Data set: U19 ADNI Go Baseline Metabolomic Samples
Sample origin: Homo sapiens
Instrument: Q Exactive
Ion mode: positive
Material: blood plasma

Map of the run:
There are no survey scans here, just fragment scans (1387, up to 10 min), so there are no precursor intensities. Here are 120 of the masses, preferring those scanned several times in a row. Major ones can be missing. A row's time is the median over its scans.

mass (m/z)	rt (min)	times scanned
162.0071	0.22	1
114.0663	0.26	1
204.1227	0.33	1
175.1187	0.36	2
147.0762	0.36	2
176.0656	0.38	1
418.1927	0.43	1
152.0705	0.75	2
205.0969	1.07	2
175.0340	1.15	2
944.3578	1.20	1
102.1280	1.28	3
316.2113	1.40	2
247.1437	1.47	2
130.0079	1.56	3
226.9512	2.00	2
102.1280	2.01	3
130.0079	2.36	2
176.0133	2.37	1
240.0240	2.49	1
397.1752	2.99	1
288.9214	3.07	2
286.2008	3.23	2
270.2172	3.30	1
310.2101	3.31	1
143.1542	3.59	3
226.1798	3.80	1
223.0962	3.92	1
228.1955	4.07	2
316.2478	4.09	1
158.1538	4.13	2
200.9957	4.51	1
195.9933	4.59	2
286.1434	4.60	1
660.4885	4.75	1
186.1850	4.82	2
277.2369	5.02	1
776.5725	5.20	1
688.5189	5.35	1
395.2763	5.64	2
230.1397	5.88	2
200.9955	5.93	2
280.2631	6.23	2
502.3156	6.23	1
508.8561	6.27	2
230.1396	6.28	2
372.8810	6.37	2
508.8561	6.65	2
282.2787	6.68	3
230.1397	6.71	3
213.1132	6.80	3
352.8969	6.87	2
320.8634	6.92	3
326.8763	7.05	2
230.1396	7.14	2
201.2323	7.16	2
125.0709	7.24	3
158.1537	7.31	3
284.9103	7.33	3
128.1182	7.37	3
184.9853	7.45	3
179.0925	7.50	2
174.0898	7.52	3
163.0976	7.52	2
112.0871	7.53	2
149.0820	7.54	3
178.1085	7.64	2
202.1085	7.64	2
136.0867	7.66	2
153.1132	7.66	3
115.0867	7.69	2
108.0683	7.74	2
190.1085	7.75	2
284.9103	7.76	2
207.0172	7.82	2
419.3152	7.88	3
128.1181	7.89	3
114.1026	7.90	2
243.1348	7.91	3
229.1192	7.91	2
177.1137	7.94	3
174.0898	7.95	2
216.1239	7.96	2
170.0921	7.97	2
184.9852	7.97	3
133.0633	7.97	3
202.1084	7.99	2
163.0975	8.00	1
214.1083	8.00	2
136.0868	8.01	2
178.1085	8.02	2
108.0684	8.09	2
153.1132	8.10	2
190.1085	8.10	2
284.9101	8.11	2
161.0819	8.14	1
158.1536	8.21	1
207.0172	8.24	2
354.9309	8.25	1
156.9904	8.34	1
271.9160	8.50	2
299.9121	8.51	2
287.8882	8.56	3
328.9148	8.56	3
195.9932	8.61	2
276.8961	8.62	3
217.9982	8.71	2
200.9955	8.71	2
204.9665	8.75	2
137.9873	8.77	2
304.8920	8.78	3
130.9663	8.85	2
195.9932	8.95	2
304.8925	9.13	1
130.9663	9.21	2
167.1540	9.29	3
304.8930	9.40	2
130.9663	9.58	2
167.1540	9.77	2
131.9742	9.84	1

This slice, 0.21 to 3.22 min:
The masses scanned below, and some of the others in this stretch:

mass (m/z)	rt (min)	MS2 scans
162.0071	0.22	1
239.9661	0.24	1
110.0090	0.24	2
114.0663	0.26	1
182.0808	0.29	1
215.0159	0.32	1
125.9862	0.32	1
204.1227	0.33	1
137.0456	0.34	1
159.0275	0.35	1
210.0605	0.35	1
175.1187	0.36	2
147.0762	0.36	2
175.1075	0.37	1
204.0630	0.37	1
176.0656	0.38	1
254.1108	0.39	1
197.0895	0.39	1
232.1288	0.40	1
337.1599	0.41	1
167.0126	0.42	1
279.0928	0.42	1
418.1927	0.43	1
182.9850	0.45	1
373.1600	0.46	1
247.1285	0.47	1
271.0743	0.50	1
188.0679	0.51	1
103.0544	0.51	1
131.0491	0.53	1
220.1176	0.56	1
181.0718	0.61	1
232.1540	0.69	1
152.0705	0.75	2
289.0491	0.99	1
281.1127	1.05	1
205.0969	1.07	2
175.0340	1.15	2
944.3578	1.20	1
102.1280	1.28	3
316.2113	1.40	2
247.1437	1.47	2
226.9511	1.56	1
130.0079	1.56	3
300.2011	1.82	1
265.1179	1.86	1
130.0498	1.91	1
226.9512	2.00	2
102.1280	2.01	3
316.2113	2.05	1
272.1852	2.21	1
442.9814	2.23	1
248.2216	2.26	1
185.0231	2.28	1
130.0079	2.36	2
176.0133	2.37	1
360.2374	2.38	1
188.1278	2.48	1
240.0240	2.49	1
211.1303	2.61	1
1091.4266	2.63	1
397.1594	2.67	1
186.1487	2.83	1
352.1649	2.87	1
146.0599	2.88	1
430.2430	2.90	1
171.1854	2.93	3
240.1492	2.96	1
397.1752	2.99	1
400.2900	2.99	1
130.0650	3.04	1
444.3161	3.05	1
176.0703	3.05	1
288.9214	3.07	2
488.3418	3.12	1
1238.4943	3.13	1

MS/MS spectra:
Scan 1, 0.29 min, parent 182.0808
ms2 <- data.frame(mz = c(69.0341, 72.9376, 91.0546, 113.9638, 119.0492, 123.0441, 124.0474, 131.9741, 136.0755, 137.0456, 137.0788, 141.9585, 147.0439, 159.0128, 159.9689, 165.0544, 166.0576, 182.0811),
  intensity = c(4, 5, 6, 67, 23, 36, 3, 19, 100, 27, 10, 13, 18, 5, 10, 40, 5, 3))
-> Tyrosine, NC(Cc1ccc(O)cc1)C(=O)O; C9H11NO3, [M+H]+. No standard was run. Estimated probability 0.94. Class: Carboxylic acids and derivatives.
Structure candidates for C9H11NO3 [M+H]+, most likely first: Tyrosine, NC(Cc1ccc(O)cc1)C(=O)O, p=94%; something else, p=6%
Peak formulas, by exact mass: 69.0341 C4H5O+; 91.0546 C7H7+ benzyl/tropylium; 119.0492 C8H7O+; 123.0441 C7H7O2+; 136.0755 C8H10NO+ tyrosine immonium; 147.0439 C9H7O2+; 165.0544 C9H9O3+; 182.0811 C9H12NO3+ (precursor)

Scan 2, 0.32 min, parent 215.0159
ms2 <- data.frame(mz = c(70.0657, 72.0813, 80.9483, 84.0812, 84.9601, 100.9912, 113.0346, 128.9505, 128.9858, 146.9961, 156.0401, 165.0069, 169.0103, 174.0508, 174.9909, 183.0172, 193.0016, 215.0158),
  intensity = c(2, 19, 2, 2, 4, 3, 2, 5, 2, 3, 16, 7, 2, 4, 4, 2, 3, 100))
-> Best ion formula, uncertain: C6H8NaO7+.

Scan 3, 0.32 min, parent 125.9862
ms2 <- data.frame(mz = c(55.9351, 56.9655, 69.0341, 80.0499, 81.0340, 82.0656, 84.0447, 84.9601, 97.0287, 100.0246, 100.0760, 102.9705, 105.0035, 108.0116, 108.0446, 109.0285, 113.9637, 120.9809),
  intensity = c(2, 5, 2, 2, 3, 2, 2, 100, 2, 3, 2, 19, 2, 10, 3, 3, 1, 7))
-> Likely calcium adduct ion: CaC3H4NO2+. Estimated probability 0.65.

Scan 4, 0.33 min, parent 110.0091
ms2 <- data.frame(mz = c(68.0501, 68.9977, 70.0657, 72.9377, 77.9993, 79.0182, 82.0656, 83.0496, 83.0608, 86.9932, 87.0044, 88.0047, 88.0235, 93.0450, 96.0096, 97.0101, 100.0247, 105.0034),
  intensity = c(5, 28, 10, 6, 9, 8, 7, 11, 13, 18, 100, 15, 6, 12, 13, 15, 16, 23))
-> Unassigned.

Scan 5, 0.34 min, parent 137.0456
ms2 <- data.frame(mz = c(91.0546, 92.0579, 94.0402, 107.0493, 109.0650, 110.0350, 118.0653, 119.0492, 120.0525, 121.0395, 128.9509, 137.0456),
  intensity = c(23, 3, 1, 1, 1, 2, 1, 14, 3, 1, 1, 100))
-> Ion formula C5H5N4O+; adduct and structure open.

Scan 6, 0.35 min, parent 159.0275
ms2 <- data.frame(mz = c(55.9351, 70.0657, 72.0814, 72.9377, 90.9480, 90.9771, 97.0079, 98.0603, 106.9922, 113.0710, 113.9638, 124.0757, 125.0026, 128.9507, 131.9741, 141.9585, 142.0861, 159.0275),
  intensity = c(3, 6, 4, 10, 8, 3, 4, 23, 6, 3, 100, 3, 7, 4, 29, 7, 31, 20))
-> Reads as inorganic or metal-containing ion. This scan alone may not settle the call. Estimated probability 0.78.

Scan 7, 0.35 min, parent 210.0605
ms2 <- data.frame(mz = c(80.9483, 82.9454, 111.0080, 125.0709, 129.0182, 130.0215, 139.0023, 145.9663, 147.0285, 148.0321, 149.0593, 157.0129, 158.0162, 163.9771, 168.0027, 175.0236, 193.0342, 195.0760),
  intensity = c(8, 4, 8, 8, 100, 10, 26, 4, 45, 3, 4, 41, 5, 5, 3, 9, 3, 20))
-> Citric acid, O=C(O)CC(O)(CC(=O)O)C(=O)O; C6H8O7, [M+NH4]+. No standard was run. Estimated probability 0.90. Class: Carboxylic acids and derivatives.
Structure candidates for C6H8O7 [M+NH4]+, most likely first: Citric acid, O=C(O)CC(O)(CC(=O)O)C(=O)O, p=90%; something else, p=10%
Peak formulas, by exact mass: 111.0080 C5H3O3+; 129.0182 C5H5O4+; 147.0285 C5H7O5+; 157.0129 C6H5O5+; 175.0236 C6H7O6+

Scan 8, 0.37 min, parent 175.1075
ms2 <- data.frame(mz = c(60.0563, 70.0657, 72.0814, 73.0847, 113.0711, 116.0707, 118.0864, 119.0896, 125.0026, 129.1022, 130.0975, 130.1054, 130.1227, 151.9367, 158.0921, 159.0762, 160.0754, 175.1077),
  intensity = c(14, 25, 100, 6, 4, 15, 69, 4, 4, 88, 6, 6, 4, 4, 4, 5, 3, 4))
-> C7H14N2O3, seen as [M+H]+. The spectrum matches Gly-Val, CC(C)C(NC(=O)CN)C(=O)O (MSI level 2). Compound class: Organic acids and derivatives > Carboxylic acids and derivatives.
Peak formulas, by exact mass: 70.0657 C4H8N+; 72.0814 C4H10N+ valine immonium; 113.0711 C5H9N2O+; 116.0707 C5H10NO2+ (piece *NC(C(=O)O)C(C)C); 118.0864 C5H12NO2+ (piece *NC(C(=O)O)C(C)C); 129.1022 C6H13N2O+; 159.0762 C6H11N2O3+; 175.1077 C7H15N2O3+ (precursor)

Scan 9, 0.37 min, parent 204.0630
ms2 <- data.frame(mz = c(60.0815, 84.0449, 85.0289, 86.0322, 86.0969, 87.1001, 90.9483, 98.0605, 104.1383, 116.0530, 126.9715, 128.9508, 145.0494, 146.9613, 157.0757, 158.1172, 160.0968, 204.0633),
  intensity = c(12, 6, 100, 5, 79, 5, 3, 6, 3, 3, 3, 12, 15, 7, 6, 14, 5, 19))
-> Elutes with scan 1, and together they fit one molecule, C9H11NO3, as [M+H]+ there and [M+Na]+ here. So this ion is probably C9H11NNaO3+.

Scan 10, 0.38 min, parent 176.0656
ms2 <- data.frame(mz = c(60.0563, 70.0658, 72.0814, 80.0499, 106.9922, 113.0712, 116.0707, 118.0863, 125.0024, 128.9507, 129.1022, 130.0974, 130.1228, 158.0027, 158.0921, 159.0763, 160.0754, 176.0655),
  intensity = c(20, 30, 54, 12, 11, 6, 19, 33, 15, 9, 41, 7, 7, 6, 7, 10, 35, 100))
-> Small ions: 113.0712 C5H9N2O+.

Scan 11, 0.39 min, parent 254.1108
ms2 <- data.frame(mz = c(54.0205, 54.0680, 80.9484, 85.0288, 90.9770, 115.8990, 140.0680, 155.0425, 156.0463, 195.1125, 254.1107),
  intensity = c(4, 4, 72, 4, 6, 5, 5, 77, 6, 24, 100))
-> Ion formula C9H17N3NaO4+; adduct and structure open. This ion alone may not settle the call.

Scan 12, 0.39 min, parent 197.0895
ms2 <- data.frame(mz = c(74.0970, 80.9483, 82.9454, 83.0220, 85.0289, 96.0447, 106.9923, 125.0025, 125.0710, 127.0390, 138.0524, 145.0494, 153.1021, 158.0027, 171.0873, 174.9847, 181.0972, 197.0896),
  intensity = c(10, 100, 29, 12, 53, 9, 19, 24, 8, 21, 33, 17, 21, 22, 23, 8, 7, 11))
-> Comes out with scan 8, and together they fit one molecule, C7H14N2O3, as [M+H]+ there and [M+Na]+ here. From this scan alone: Small ions: 125.0710 C6H9N2O+, 85.0289 C4H5O2+.

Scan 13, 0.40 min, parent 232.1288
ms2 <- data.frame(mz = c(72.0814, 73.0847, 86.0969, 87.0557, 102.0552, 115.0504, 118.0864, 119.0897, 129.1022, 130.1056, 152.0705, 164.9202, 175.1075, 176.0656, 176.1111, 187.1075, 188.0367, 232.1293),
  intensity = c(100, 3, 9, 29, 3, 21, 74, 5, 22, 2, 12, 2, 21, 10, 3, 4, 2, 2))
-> [M+H]+ of C9H17N3O4; a weak lead is Gly-Gly-Val, CC(C)C(NC(=O)CNC(=O)CN)C(=O)O or something close to it. Estimated probability 0.65. Class: Carboxylic acids and derivatives.
Peak formulas, by exact mass: 72.0814 C4H10N+; 86.0969 C5H12N+; 87.0557 C3H7N2O+; 115.0504 C4H7N2O2+; 118.0864 C5H12NO2+; 129.1022 C6H13N2O+; 152.0705 C8H10NO2+; 175.1075 C7H15N2O3+; 187.1075 C8H15N2O3+; 232.1293 C9H18N3O4+ (precursor)

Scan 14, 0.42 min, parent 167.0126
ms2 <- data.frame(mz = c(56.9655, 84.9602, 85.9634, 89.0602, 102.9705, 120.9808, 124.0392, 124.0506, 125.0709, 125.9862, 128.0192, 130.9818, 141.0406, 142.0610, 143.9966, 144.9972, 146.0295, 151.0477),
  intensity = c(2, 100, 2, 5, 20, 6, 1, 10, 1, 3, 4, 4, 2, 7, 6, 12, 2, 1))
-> Likely calcium adduct ion: CaC5H7N2O2+. This scan alone may not settle the call. Estimated probability 0.87.

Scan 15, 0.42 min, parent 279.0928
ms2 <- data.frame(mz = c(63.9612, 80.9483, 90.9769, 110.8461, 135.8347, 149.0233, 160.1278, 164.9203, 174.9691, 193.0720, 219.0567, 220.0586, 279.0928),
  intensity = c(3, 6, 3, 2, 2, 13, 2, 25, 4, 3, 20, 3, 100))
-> Best ion formula, uncertain: C18H16OP+. This scan alone may not settle the call.

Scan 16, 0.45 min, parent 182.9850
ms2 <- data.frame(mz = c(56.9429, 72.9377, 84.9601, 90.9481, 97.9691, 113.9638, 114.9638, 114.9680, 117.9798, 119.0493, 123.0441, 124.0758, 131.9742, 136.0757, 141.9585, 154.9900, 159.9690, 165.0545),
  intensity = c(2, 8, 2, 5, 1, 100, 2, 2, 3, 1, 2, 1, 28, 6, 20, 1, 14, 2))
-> Reads as inorganic or metal-containing ion. Estimated probability 0.80.

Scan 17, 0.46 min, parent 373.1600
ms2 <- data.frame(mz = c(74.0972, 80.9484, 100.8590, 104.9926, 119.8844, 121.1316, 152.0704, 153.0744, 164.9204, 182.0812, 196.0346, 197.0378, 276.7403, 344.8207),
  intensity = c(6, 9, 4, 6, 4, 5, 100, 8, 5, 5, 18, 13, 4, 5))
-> Likely formula C16H21NO8 ([M+NH4]+, ion C16H25N2O8+). Estimated probability 0.88.
Structure candidates for C16H21NO8 [M+NH4]+, most likely first: CCOC(=O)C1OC(Oc2ccc(NC(C)=O)cc2)C(O)C(O)C1O (in silico), p=15%; CC(=O)Nc1ccc(OC2OC(COC(C)=O)C(O)C(O)C2O)cc1, p=7%; something else, p=78%
Peak formulas, by exact mass: 74.0972 C4H12N+; 152.0704 C8H10NO2+; 182.0812 C9H12NO3+

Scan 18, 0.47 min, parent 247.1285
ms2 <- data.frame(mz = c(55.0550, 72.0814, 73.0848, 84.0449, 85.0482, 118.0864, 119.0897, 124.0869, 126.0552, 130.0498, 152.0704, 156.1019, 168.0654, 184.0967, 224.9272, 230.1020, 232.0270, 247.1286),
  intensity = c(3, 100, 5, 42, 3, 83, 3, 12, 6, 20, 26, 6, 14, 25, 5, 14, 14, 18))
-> [M+H]+ of C10H18N2O5; best candidate, uncertain: gamma-glutamylvaline, CC(C)C(NC(=O)CCC(N)C(=O)O)C(=O)O. Estimated probability 0.69. Class: Carboxylic acids and derivatives.
Structure candidates for C10H18N2O5 [M+H]+, most likely first: gamma-glutamylvaline, CC(C)C(NC(=O)CCC(N)C(=O)O)C(=O)O, p=69%; 2-amino-5-[[(1S)-1-carboxybutyl]amino]-5-oxopentanoic acid, CCCC(NC(=O)CCC(N)C(=O)O)C(=O)O, p=4%; something else, p=27%
Peak formulas, by exact mass: 72.0814 C4H10N+; 84.0449 C4H6NO+; 118.0864 C5H12NO2+; 126.0552 C6H8NO2+; 130.0498 C5H8NO3+; 152.0704 C8H10NO2+; 156.1019 C8H14NO2+; 168.0654 C8H10NO3+; 184.0967 C9H14NO3+; 230.1020 C10H16NO5+; 247.1286 C10H19N2O5+ (precursor)

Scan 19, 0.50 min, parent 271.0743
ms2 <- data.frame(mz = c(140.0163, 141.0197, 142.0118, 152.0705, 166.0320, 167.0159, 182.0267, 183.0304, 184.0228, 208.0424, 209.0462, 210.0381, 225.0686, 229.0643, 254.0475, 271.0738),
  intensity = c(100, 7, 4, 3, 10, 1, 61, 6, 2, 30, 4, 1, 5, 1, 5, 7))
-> Likely 3-(Cystein-S-yl)paracetamol, CC(=O)Nc1ccc(O)c(SCC(N)C(=O)O)c1 (C11H14N2O4S, [M+H]+). Estimated probability 0.76. Class: Carboxylic acids and derivatives.
Structure candidates for C11H14N2O4S [M+H]+, most likely first: 3-(Cystein-S-yl)paracetamol, CC(=O)Nc1ccc(O)c(SCC(N)C(=O)O)c1, p=76%; something else, p=24%
Peak formulas, by exact mass: 140.0163 C6H6NOS+; 166.0320 C8H8NOS+; 182.0267 C8H8NO2S+ (piece *Sc1cc(NC(C)=O)ccc1O); 208.0424 C10H10NO2S+; 225.0686 C10H13N2O2S+; 254.0475 C11H12NO4S+; 271.0738 C11H15N2O4S+ (precursor)

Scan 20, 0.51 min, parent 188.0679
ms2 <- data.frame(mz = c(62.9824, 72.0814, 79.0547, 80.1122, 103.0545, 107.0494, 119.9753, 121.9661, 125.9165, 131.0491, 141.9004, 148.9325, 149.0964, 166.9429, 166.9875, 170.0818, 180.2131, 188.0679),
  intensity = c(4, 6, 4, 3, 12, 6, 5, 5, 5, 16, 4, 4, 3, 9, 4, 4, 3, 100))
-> Best ion formula, uncertain: C9H11NNaO2+. This scan alone may not settle the call.

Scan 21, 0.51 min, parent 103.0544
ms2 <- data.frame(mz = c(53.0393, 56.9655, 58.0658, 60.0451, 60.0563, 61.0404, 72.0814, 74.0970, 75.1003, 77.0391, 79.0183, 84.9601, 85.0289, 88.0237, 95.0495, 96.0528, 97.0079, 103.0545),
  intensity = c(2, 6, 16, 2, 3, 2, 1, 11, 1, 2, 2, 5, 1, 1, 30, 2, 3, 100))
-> Ion formula C8H7+; adduct and structure open. Possibly formed in the source.

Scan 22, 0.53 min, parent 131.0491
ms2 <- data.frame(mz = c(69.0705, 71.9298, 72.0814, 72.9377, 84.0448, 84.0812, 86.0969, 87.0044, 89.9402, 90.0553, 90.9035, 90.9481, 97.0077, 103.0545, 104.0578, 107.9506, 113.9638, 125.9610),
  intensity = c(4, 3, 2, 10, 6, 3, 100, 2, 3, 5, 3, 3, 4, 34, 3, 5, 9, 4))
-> Precursor loses CO to 103.0545. Small ions: 103.0545 C8H7+.

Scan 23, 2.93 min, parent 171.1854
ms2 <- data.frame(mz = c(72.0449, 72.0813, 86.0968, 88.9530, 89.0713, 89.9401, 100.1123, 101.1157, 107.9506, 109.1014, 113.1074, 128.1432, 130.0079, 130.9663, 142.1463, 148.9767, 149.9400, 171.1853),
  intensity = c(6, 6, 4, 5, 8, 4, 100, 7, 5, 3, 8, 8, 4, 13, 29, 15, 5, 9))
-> Likely formula C10H22N2 ([M+H]+, ion C10H23N2+). Estimated probability 0.89.
Structure candidates for C10H22N2 [M+H]+, most likely first: N,N,N',N'-tetraethylethene-1,2-diamine, CCN(C=CN(CC)CC)CC, p=17%; something else, p=83%
Peak formulas, by exact mass: 72.0813 C4H10N+; 86.0968 C5H12N+; 100.1123 C6H14N+; 113.1074 C6H13N2+; 128.1432 C8H18N+; 171.1853 C10H23N2+ (precursor)

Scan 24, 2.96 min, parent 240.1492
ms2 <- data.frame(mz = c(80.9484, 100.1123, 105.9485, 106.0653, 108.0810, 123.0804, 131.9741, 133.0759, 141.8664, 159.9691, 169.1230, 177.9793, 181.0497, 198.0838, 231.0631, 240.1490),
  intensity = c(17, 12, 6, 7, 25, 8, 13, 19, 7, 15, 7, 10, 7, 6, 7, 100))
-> Likely Ditolylguanidine, Cc1ccccc1N=C(N)Nc1ccccc1C (C15H17N3, [M+H]+).

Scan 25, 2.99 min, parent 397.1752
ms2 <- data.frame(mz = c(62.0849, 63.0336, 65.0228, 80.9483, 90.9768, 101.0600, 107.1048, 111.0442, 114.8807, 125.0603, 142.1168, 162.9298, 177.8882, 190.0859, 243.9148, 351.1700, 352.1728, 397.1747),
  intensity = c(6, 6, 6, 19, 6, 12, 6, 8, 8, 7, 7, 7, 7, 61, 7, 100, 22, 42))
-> Likely Benazeprilat, O=C(O)CN1C(=O)C(NC(CCc2ccccc2)C(=O)O)CCc2ccccc21 or a close isomer (C22H24N2O5, [M+H]+). Estimated probability 0.79. Class: Carboxylic acids and derivatives.
Peak formulas, by exact mass: 65.0228 CH5O3+; 101.0600 C5H9O2+; 111.0442 C6H7O2+; 125.0603 C7H9O2+; 190.0859 C11H12NO2+; 351.1700 C21H23N2O3+; 397.1747 C22H25N2O5+ (precursor)

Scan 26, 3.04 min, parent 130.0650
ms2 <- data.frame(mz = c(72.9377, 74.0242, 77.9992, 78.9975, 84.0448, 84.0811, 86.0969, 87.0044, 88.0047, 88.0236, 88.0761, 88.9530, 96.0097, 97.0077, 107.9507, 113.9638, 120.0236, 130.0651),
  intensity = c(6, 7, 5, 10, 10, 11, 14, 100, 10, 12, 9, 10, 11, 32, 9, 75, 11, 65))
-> Ion formula C9H8N+; adduct and structure open. Possibly formed in the source. Some main peaks are unassigned, so the spectrum may be mixed.

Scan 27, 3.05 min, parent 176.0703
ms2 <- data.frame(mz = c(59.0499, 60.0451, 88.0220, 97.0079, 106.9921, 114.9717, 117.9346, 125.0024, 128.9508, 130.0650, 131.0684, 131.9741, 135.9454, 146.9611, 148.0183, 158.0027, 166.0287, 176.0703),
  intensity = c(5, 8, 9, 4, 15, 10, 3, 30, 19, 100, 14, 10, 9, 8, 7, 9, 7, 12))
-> Likely Indole-3-acetic acid, O=C(O)Cc1c[nH]c2ccccc12 (C10H9NO2, [M+H]+). Estimated probability 0.80. Class: Indoles and derivatives.
Structure candidates for C10H9NO2 [M+H]+, most likely first: Indole-3-acetic acid, O=C(O)Cc1c[nH]c2ccccc12, p=80%; something else, p=20%
Peak formulas, by exact mass: 60.0451 C2H6NO+; 130.0650 C9H8N+ indolylmethyl (quinolinium); 176.0703 C10H10NO2+ (precursor)

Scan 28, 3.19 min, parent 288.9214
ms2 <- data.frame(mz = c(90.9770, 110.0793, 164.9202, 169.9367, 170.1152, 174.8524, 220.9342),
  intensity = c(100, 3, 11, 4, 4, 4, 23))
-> Reads as inorganic or metal-containing ion. Estimated probability 0.80.

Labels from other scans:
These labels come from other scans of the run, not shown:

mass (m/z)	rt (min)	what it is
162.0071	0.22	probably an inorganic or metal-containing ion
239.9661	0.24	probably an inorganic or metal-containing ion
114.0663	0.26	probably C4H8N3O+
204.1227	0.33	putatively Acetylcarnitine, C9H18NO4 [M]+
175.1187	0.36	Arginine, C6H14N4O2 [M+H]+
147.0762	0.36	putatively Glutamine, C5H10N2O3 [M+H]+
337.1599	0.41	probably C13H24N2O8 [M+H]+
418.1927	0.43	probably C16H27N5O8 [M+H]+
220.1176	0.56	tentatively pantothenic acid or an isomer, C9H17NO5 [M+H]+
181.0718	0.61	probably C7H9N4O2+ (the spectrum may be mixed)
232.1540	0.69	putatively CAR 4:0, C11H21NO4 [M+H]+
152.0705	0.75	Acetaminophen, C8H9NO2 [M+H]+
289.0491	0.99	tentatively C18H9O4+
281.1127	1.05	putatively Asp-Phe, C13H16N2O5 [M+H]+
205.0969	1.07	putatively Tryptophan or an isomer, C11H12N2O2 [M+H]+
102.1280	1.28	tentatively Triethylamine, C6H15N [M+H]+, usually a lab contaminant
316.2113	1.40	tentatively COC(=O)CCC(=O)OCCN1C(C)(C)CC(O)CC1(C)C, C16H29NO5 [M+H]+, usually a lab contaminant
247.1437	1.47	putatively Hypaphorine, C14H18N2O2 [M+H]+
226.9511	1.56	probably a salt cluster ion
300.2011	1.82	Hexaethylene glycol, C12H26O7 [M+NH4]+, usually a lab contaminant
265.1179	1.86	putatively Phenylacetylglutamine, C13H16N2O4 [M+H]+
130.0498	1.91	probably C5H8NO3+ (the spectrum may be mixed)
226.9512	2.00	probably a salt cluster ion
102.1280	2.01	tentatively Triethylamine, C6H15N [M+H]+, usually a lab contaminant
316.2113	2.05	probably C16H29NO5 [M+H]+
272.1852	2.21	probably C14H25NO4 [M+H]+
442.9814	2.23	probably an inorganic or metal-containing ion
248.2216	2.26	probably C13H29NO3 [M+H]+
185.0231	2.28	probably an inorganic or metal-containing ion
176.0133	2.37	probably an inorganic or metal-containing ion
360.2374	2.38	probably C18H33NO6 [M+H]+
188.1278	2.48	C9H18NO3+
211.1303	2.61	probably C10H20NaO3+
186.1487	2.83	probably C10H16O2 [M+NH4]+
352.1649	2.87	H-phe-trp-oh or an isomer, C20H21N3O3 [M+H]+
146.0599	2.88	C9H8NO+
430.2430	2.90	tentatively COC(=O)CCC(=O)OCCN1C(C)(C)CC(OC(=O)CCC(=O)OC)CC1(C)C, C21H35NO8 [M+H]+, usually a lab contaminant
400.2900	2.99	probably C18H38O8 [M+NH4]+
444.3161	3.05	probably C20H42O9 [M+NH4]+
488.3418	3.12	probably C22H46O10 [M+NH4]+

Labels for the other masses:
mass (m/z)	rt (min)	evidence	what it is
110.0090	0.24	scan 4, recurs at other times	unknown (perhaps background, or a peak's tail)
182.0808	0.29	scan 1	Tyrosine, C9H11NO3 [M+H]+
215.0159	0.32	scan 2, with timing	probably [M+Na]+ of the molecule that gives 210.0605 (Citric acid)
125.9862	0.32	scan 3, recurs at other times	probably a calcium adduct ion (perhaps background, or a peak's tail)
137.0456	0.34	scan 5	probably C5H5N4O+
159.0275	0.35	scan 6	probably an inorganic or metal-containing ion
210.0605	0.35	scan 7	Citric acid, C6H8O7 [M+NH4]+
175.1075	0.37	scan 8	putatively Gly-Val, C7H14N2O3 [M+H]+
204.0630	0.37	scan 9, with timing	probably [M+Na]+ of the molecule that gives 182.0808 (Tyrosine)
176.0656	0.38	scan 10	unknown
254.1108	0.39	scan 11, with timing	probably [M+Na]+ of the molecule that gives 232.1288 (tentatively Gly-Gly-Val or an isomer)
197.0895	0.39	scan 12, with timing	probably [M+Na]+ of the molecule that gives 175.1075 (putatively Gly-Val)
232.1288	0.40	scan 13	tentatively Gly-Gly-Val or an isomer, C9H17N3O4 [M+H]+
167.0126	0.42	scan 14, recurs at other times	probably a calcium adduct ion (perhaps background, or a peak's tail)
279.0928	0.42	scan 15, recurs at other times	tentatively C18H16OP+ (perhaps background, or a peak's tail)
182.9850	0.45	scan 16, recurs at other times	probably an inorganic or metal-containing ion (perhaps background, or a peak's tail)
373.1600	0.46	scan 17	probably C16H21NO8 [M+NH4]+
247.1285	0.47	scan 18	tentatively gamma-glutamylvaline, C10H18N2O5 [M+H]+
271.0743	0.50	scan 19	likely 3-(Cystein-S-yl)paracetamol, C11H14N2O4S [M+H]+
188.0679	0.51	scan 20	tentatively C9H11NNaO2+
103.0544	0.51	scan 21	probably C8H7+
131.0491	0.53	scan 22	unknown
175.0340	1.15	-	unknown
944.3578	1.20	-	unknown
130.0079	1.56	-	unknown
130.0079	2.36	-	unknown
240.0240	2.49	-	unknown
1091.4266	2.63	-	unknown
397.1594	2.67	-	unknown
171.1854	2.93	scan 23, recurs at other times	probably C10H22N2 [M+H]+ (perhaps background, or a peak's tail)
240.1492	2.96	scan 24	likely Ditolylguanidine, C15H17N3 [M+H]+, usually a lab contaminant
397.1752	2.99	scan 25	likely Benazeprilat or an isomer, C22H24N2O5 [M+H]+
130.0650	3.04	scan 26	probably C9H8N+ (the spectrum may be mixed)
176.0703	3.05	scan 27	likely Indole-3-acetic acid, C10H9NO2 [M+H]+
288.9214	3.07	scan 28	probably an inorganic or metal-containing ion
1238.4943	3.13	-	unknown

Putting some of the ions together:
- At 0.29 min, 2 masses probably come from one molecule, Tyrosine (C9H11NO3): 182.0808 [M+H]+ and 204.0630 [M+Na]+.
- At 0.35 min, 2 masses probably come from one molecule, Citric acid (C6H8O7): 210.0605 [M+NH4]+ and 215.0159 [M+Na]+.
- At 0.37 min, 2 masses probably come from one molecule, putatively Gly-Val (C7H14N2O3): 175.1075 [M+H]+ and 197.0895 [M+Na]+.
- At 0.40 min, 2 masses probably come from one molecule, tentatively Gly-Gly-Val or an isomer (C9H17N3O4): 232.1288 [M+H]+ and 254.1108 [M+Na]+.